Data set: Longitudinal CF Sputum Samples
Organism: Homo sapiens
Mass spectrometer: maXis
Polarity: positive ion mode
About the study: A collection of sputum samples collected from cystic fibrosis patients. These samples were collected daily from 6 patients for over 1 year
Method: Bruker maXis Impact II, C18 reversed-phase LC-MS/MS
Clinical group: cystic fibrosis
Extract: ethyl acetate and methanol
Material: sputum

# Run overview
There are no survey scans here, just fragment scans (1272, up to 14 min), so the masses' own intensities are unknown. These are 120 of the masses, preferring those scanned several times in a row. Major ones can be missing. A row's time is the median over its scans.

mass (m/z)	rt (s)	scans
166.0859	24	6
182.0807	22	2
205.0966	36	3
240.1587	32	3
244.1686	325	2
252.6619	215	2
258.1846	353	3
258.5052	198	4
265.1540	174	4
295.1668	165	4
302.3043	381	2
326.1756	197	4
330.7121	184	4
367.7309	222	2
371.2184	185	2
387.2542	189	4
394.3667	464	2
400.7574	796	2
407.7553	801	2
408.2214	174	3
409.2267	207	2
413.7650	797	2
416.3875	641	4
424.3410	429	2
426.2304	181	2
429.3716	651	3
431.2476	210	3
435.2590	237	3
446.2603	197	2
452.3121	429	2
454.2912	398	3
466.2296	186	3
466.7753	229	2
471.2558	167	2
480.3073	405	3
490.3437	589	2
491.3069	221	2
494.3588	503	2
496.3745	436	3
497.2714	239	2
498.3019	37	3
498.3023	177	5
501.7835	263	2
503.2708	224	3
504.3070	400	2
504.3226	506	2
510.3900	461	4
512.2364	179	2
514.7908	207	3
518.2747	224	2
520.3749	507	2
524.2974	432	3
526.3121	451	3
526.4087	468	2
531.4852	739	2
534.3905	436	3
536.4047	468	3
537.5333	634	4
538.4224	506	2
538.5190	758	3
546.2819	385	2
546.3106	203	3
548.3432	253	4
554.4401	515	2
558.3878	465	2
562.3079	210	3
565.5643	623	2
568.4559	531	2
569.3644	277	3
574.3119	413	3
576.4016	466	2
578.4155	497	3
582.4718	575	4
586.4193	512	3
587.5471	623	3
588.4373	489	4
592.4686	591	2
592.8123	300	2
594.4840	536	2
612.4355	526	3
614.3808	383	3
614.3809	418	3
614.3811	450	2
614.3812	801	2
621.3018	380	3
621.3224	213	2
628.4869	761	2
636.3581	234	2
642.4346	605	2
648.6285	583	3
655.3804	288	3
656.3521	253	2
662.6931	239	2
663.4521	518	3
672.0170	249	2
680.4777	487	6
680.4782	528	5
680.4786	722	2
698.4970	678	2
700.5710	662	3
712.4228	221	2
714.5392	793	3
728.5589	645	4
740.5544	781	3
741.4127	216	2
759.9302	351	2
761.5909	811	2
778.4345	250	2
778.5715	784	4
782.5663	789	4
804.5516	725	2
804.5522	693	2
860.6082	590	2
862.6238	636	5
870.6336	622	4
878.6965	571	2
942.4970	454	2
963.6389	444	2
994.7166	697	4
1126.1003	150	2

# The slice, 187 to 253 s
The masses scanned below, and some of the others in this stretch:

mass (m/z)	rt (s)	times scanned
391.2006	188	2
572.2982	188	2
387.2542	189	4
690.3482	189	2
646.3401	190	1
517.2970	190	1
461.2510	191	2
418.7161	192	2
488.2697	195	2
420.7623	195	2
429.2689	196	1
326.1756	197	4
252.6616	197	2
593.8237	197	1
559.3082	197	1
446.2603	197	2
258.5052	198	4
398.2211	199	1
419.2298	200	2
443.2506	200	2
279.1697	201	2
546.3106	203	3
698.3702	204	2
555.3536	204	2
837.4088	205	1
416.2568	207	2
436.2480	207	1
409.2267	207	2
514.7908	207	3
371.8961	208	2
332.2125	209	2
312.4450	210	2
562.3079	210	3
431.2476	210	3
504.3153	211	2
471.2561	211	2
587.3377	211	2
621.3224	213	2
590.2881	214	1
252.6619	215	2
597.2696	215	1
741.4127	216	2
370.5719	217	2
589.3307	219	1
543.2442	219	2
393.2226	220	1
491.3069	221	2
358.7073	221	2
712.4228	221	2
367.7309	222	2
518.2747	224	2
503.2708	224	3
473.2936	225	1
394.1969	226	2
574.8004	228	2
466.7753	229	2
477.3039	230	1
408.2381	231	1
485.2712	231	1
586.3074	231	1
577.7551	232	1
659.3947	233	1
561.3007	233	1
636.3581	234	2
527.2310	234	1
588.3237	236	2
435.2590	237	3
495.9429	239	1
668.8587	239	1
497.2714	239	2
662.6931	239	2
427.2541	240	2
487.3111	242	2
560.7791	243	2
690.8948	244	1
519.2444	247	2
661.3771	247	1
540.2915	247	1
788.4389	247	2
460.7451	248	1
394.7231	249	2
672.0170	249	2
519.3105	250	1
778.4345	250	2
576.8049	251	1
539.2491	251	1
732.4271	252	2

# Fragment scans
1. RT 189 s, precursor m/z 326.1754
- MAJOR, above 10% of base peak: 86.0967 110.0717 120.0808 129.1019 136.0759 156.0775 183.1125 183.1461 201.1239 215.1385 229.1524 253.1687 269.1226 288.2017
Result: Low-mass fragments fit 136.0759 C8H10NO+, 129.1019 C6H13N2O+, 120.0808 C8H10N+, 86.0967 C5H12N+.

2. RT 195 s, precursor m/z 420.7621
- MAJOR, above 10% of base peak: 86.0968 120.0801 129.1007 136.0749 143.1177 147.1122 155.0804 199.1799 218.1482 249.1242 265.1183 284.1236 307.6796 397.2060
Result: Low-mass fragments fit 147.1122 C6H15N2O2+, 143.1177 C7H15N2O+, 120.0801 C8H10N+, 86.0968 C5H12N+.

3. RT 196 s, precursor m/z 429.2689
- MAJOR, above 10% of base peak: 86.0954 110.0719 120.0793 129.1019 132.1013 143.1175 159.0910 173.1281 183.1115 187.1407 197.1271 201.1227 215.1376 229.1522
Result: Best ion formula, uncertain: C20H37N4O6+.
Peak formulas, by exact mass:
- 215.1376 C10H19N2O3+
- 201.1227 C9H17N2O3+
- 197.1271 C10H17N2O2+
- 183.1115 C9H15N2O2+
- 173.1281 C8H17N2O2+
- 159.0910 C10H11N2+
- 143.1175 C7H15N2O+
- 132.1013 C6H14NO2+
- 129.1019 C6H13N2O+
- 110.0719 C5H8N3+
- 86.0954 C5H12N+

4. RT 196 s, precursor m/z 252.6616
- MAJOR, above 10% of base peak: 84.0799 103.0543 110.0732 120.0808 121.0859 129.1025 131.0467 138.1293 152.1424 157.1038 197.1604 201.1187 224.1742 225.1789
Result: No annotation.

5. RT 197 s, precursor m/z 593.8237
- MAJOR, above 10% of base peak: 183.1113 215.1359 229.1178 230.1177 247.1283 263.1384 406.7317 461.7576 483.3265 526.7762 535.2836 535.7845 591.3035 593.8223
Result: Unassigned.

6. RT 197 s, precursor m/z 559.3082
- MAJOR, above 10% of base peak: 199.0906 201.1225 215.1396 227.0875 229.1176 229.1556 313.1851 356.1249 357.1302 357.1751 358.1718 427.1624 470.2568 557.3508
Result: Best ion formula, uncertain: C24H43N6O9+. This scan alone may not settle the call.
Peak formulas, by exact mass:
- 358.1718 C14H24N5O6+
- 357.1751 C15H25N4O6+
- 229.1176 C10H17N2O4+
- 201.1225 C9H17N2O3+

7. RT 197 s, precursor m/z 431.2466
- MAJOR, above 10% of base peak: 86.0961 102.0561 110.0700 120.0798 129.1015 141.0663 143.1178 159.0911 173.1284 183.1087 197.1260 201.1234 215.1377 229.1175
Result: Low-mass fragments fit 173.1284 C8H17N2O2+, 159.0911 C10H11N2+, 143.1178 C7H15N2O+, 86.0961 C5H12N+.

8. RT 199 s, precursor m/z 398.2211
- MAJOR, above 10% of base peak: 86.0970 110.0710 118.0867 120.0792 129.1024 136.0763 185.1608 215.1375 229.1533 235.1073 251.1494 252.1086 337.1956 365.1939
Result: Low-mass fragments fit 129.1024 C6H13N2O+, 110.0710 C5H8N3+.

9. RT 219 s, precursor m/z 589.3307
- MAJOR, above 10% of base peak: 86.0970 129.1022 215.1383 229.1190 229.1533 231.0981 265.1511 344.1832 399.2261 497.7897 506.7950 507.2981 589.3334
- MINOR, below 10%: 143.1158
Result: Low-mass fragments fit 129.1022 C6H13N2O+.

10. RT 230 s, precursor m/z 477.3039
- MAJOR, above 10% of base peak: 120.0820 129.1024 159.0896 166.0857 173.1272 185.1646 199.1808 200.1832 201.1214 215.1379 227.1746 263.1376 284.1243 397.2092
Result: Low-mass fragments fit 129.1024 C6H13N2O+.

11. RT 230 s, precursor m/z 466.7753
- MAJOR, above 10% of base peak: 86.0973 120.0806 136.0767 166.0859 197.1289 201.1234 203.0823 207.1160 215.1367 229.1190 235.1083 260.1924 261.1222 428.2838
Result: Low-mass fragments fit 120.0806 C8H10N+.

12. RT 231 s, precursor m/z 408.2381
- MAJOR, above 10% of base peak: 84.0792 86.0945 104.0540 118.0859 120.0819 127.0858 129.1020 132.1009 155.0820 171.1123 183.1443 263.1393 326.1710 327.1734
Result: Low-mass fragments fit 171.1123 C8H15N2O2+, 129.1020 C6H13N2O+, 118.0859 C5H12NO2+.

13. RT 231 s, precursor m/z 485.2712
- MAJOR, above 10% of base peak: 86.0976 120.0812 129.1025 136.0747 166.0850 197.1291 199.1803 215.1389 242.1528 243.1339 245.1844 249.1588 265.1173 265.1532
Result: Low-mass fragments fit 129.1025 C6H13N2O+.

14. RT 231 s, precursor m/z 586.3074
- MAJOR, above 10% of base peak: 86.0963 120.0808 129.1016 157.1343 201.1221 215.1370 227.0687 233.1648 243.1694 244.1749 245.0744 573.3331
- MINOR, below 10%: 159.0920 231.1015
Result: Low-mass fragments fit 159.0920 C10H11N2+, 120.0808 C8H10N+, 86.0963 C5H12N+.

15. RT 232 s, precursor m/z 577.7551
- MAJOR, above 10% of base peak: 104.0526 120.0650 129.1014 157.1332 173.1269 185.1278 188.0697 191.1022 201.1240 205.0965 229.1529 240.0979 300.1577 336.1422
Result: Low-mass fragments fit 157.1332 C8H17N2O+, 120.0650 C4H10NO3+.

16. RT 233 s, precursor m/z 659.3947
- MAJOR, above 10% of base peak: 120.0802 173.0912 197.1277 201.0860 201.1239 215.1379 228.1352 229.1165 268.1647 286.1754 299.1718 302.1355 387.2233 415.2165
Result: Low-mass fragments fit 173.0912 C7H13N2O3+, 120.0802 C8H10N+.

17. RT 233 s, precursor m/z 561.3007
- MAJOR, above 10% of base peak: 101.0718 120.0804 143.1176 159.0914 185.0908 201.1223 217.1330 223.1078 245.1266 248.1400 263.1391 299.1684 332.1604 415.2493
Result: Best ion formula, uncertain: C27H41N6O7+. The call may need more than this one scan.
Peak formulas, by exact mass:
- 415.2493 C26H31N4O+
- 332.1604 C17H22N3O4+
- 263.1391 C14H19N2O3+
- 248.1400 C15H20O3+•
- 245.1266 C12H15N5O+•
- 223.1078 C11H15N2O3+
- 217.1330 C13H17N2O+
- 201.1223 C9H17N2O3+
- 185.0908 C8H13N2O3+
- 159.0914 C10H11N2+
- 143.1176 C7H15N2O+
- 120.0804 C8H10N+
Structure candidates for C27H40N6O7 [M+H]+, most likely first:
- CC(C)CC(NC(=O)CN)C(=O)NC(CCC(N)=O)C(=O)NC(Cc1ccccc1)C(=O)N1CCCC1C(=O)O (in silico) (0.08)
- CCC(C)C(NC(=O)CN)C(=O)NC(CCC(N)=O)C(=O)NC(Cc1ccccc1)C(=O)N1CCCC1C(=O)O (in silico) (0.03)
- none of these (0.89)

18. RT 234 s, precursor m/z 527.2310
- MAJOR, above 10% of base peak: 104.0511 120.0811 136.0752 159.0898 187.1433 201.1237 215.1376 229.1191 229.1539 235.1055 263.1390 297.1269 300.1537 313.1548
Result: Formula only (level 4): C25H28F2N8O3, [M+H]+.
Peak formulas, by exact mass:
- 300.1537 C16H22F2O3+•
- 229.1539 C11H21N2O3+
- 229.1191 C11H13N6+
- 201.1237 C9H17N2O3+
- 187.1433 C9H19N2O2+
- 136.0752 C8H10NO+
- 104.0511 C4H7FNO+

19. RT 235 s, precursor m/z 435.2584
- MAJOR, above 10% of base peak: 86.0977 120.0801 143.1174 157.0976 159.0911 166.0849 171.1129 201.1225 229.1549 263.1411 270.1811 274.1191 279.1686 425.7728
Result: Best ion formula, uncertain: C22H35N4O5+.
Peak formulas, by exact mass:
- 279.1686 C15H23N2O3+ (loss of C7H12N2O2)
- 270.1811 C13H24N3O3+ (loss of C9H11NO2)
- 229.1549 C11H21N2O3+
- 201.1225 C9H17N2O3+
- 171.1129 C8H15N2O2+
- 159.0911 C10H11N2+
- 157.0976 C7H13N2O2+
- 143.1174 C7H15N2O+
- 120.0801 C8H10N+

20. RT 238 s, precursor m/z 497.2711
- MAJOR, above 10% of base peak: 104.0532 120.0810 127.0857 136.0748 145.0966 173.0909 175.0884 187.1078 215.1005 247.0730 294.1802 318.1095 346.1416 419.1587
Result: Low-mass fragments fit 145.0966 C6H13N2O2+, 120.0810 C8H10N+.

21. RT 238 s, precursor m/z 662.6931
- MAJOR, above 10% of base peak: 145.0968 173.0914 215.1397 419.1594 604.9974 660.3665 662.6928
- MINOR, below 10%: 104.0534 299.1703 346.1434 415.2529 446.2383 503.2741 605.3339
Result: Low-mass fragments fit 173.0914 C7H13N2O3+, 145.0968 C6H13N2O2+.

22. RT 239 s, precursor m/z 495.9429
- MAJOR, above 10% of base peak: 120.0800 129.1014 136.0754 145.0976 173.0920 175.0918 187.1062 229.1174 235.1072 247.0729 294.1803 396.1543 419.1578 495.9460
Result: Low-mass fragments fit 173.0920 C7H13N2O3+, 136.0754 C8H10NO+, 120.0800 C8H10N+.

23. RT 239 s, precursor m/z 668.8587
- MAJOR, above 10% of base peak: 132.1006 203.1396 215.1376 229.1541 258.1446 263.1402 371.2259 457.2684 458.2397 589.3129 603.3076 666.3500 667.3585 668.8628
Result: No annotation.

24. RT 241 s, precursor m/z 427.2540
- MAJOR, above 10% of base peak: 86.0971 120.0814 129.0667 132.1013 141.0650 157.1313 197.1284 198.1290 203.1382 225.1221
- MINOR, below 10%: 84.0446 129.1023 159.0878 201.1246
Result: C20H35N4O6+; most likely C20H34N4O6 as [M+H]+. No structure assigned.
Peak formulas, by exact mass:
- 225.1221 C11H17N2O3+
- 203.1382 C9H19N2O3+
- 197.1284 C10H17N2O2+
- 159.0878 C5H11N4O2+
- 141.0650 C6H9N2O2+
- 132.1013 C6H14NO2+
- 129.1023 C6H13N2O+
- 120.0814 C8H10N+
- 86.0971 C5H12N+
- 84.0446 C4H6NO+

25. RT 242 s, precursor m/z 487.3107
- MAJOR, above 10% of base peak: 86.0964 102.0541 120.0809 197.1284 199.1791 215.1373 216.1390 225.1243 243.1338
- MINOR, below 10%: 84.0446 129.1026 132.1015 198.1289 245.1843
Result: Ion formula C23H43N4O7+; adduct and structure open.

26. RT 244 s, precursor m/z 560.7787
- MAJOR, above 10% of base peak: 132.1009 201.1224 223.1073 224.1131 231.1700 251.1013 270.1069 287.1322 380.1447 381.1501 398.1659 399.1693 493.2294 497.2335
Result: Not annotated.

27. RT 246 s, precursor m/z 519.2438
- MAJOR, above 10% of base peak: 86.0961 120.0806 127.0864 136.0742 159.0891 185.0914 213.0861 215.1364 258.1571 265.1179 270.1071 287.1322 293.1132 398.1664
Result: Best ion formula, uncertain: C25H35N4O8+. This scan alone may not settle the call.
Peak formulas, by exact mass:
- 398.1664 C18H26N2O8+•
- 293.1132 C14H17N2O5+
- 270.1071 C11H16N3O5+
- 265.1179 C13H17N2O4+
- 213.0861 C9H13N2O4+
- 185.0914 C8H13N2O3+
- 136.0742 C6H8N4+•
- 127.0864 C6H11N2O+
- 120.0806 C8H10N+
- 86.0961 C5H12N+
Structure candidates for C25H36N4O9 [M+H-H2O]+, most likely first:
- CCC(C)C(NC(=O)C(CCC(=O)O)NC(=O)C(CCC(=O)O)NC(=O)C(N)Cc1ccccc1)C(=O)O (0.10)
- none of these (0.90)

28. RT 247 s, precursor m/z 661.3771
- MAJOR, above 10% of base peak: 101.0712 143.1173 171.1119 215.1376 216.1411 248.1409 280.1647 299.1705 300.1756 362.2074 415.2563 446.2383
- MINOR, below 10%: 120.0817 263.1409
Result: Low-mass fragments fit 143.1173 C7H15N2O+, 101.0712 C4H9N2O+.

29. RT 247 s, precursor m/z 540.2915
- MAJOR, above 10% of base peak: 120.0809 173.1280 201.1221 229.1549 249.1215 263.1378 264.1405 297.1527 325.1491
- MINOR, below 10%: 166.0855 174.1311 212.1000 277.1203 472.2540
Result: Low-mass fragments fit 173.1280 C8H17N2O2+, 120.0809 C8H10N+.

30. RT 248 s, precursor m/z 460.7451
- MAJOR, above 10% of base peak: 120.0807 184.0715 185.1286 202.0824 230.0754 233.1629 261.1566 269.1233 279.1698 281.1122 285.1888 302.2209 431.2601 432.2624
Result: Low-mass fragments fit 120.0807 C8H10N+.

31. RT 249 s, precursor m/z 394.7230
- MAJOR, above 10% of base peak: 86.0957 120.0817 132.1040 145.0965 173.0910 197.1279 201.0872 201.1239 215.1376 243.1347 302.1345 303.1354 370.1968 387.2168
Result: Low-mass fragments fit 173.0910 C7H13N2O3+, 145.0965 C6H13N2O2+, 86.0957 C5H12N+.

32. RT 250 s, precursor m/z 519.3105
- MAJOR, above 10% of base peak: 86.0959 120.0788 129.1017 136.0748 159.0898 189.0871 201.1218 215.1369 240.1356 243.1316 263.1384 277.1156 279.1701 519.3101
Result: Low-mass fragments fit 129.1017 C6H13N2O+, 86.0959 C5H12N+.

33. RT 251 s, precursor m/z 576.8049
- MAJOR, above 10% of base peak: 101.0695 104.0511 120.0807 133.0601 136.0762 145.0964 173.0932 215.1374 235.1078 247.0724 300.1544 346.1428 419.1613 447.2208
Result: Low-mass fragments fit 145.0964 C6H13N2O2+, 120.0807 C8H10N+.

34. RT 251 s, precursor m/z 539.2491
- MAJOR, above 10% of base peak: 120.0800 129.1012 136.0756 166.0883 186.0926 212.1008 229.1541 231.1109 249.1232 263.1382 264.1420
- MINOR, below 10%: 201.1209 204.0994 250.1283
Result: Best ion formula, uncertain: C28H35N4O7+.
Peak formulas, by exact mass:
- 263.1382 C14H19N2O3+
- 249.1232 C13H17N2O3+
- 229.1541 C11H21N2O3+
- 136.0756 C8H10NO+
- 129.1012 C6H13N2O+
- 120.0800 C8H10N+

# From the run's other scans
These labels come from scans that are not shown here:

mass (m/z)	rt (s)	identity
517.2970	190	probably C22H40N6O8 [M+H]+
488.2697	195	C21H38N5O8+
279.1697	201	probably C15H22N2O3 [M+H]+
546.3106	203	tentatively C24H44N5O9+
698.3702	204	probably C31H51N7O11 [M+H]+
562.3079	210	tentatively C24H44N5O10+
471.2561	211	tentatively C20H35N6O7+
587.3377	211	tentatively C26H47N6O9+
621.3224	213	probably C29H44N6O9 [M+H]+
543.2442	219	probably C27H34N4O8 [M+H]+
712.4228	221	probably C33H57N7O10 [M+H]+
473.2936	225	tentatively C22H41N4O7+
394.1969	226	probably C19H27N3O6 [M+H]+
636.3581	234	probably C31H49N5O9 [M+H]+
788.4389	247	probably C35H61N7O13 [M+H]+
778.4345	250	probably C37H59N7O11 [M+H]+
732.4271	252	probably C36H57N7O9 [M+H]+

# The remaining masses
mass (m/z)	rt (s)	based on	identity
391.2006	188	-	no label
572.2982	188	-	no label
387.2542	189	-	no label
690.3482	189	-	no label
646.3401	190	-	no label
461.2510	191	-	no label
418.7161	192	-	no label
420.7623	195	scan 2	no label
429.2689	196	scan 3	tentatively C20H37N4O6+
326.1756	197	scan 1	no label
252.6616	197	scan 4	no label
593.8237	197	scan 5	no label
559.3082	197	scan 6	tentatively C24H43N6O9+
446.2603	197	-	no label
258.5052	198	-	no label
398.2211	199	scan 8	no label
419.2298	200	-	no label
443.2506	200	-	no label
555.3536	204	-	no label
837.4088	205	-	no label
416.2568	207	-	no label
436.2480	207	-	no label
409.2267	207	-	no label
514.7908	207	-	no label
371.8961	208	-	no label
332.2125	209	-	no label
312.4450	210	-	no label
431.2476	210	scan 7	no label
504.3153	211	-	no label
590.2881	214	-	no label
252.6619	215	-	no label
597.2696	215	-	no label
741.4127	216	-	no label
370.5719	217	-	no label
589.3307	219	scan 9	no label
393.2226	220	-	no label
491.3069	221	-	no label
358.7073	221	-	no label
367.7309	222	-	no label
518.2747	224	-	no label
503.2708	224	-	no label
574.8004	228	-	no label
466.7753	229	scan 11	no label
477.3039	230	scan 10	no label
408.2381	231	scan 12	no label
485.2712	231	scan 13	no label
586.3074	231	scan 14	no label
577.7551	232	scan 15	no label
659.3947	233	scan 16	no label
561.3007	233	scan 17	tentatively C27H41N6O7+
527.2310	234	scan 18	probably C25H28F2N8O3 [M+H]+
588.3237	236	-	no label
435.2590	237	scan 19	tentatively C22H35N4O5+
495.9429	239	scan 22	no label
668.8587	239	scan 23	no label
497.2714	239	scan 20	no label
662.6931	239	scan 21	no label
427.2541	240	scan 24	probably C20H34N4O6 [M+H]+
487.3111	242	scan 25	probably C23H43N4O7+
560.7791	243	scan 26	no label
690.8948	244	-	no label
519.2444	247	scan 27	tentatively C25H35N4O8+
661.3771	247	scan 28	no label
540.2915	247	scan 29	no label
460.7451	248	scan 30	no label
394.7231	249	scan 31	no label
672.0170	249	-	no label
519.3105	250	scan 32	no label
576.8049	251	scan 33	no label
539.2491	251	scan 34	tentatively C28H35N4O7+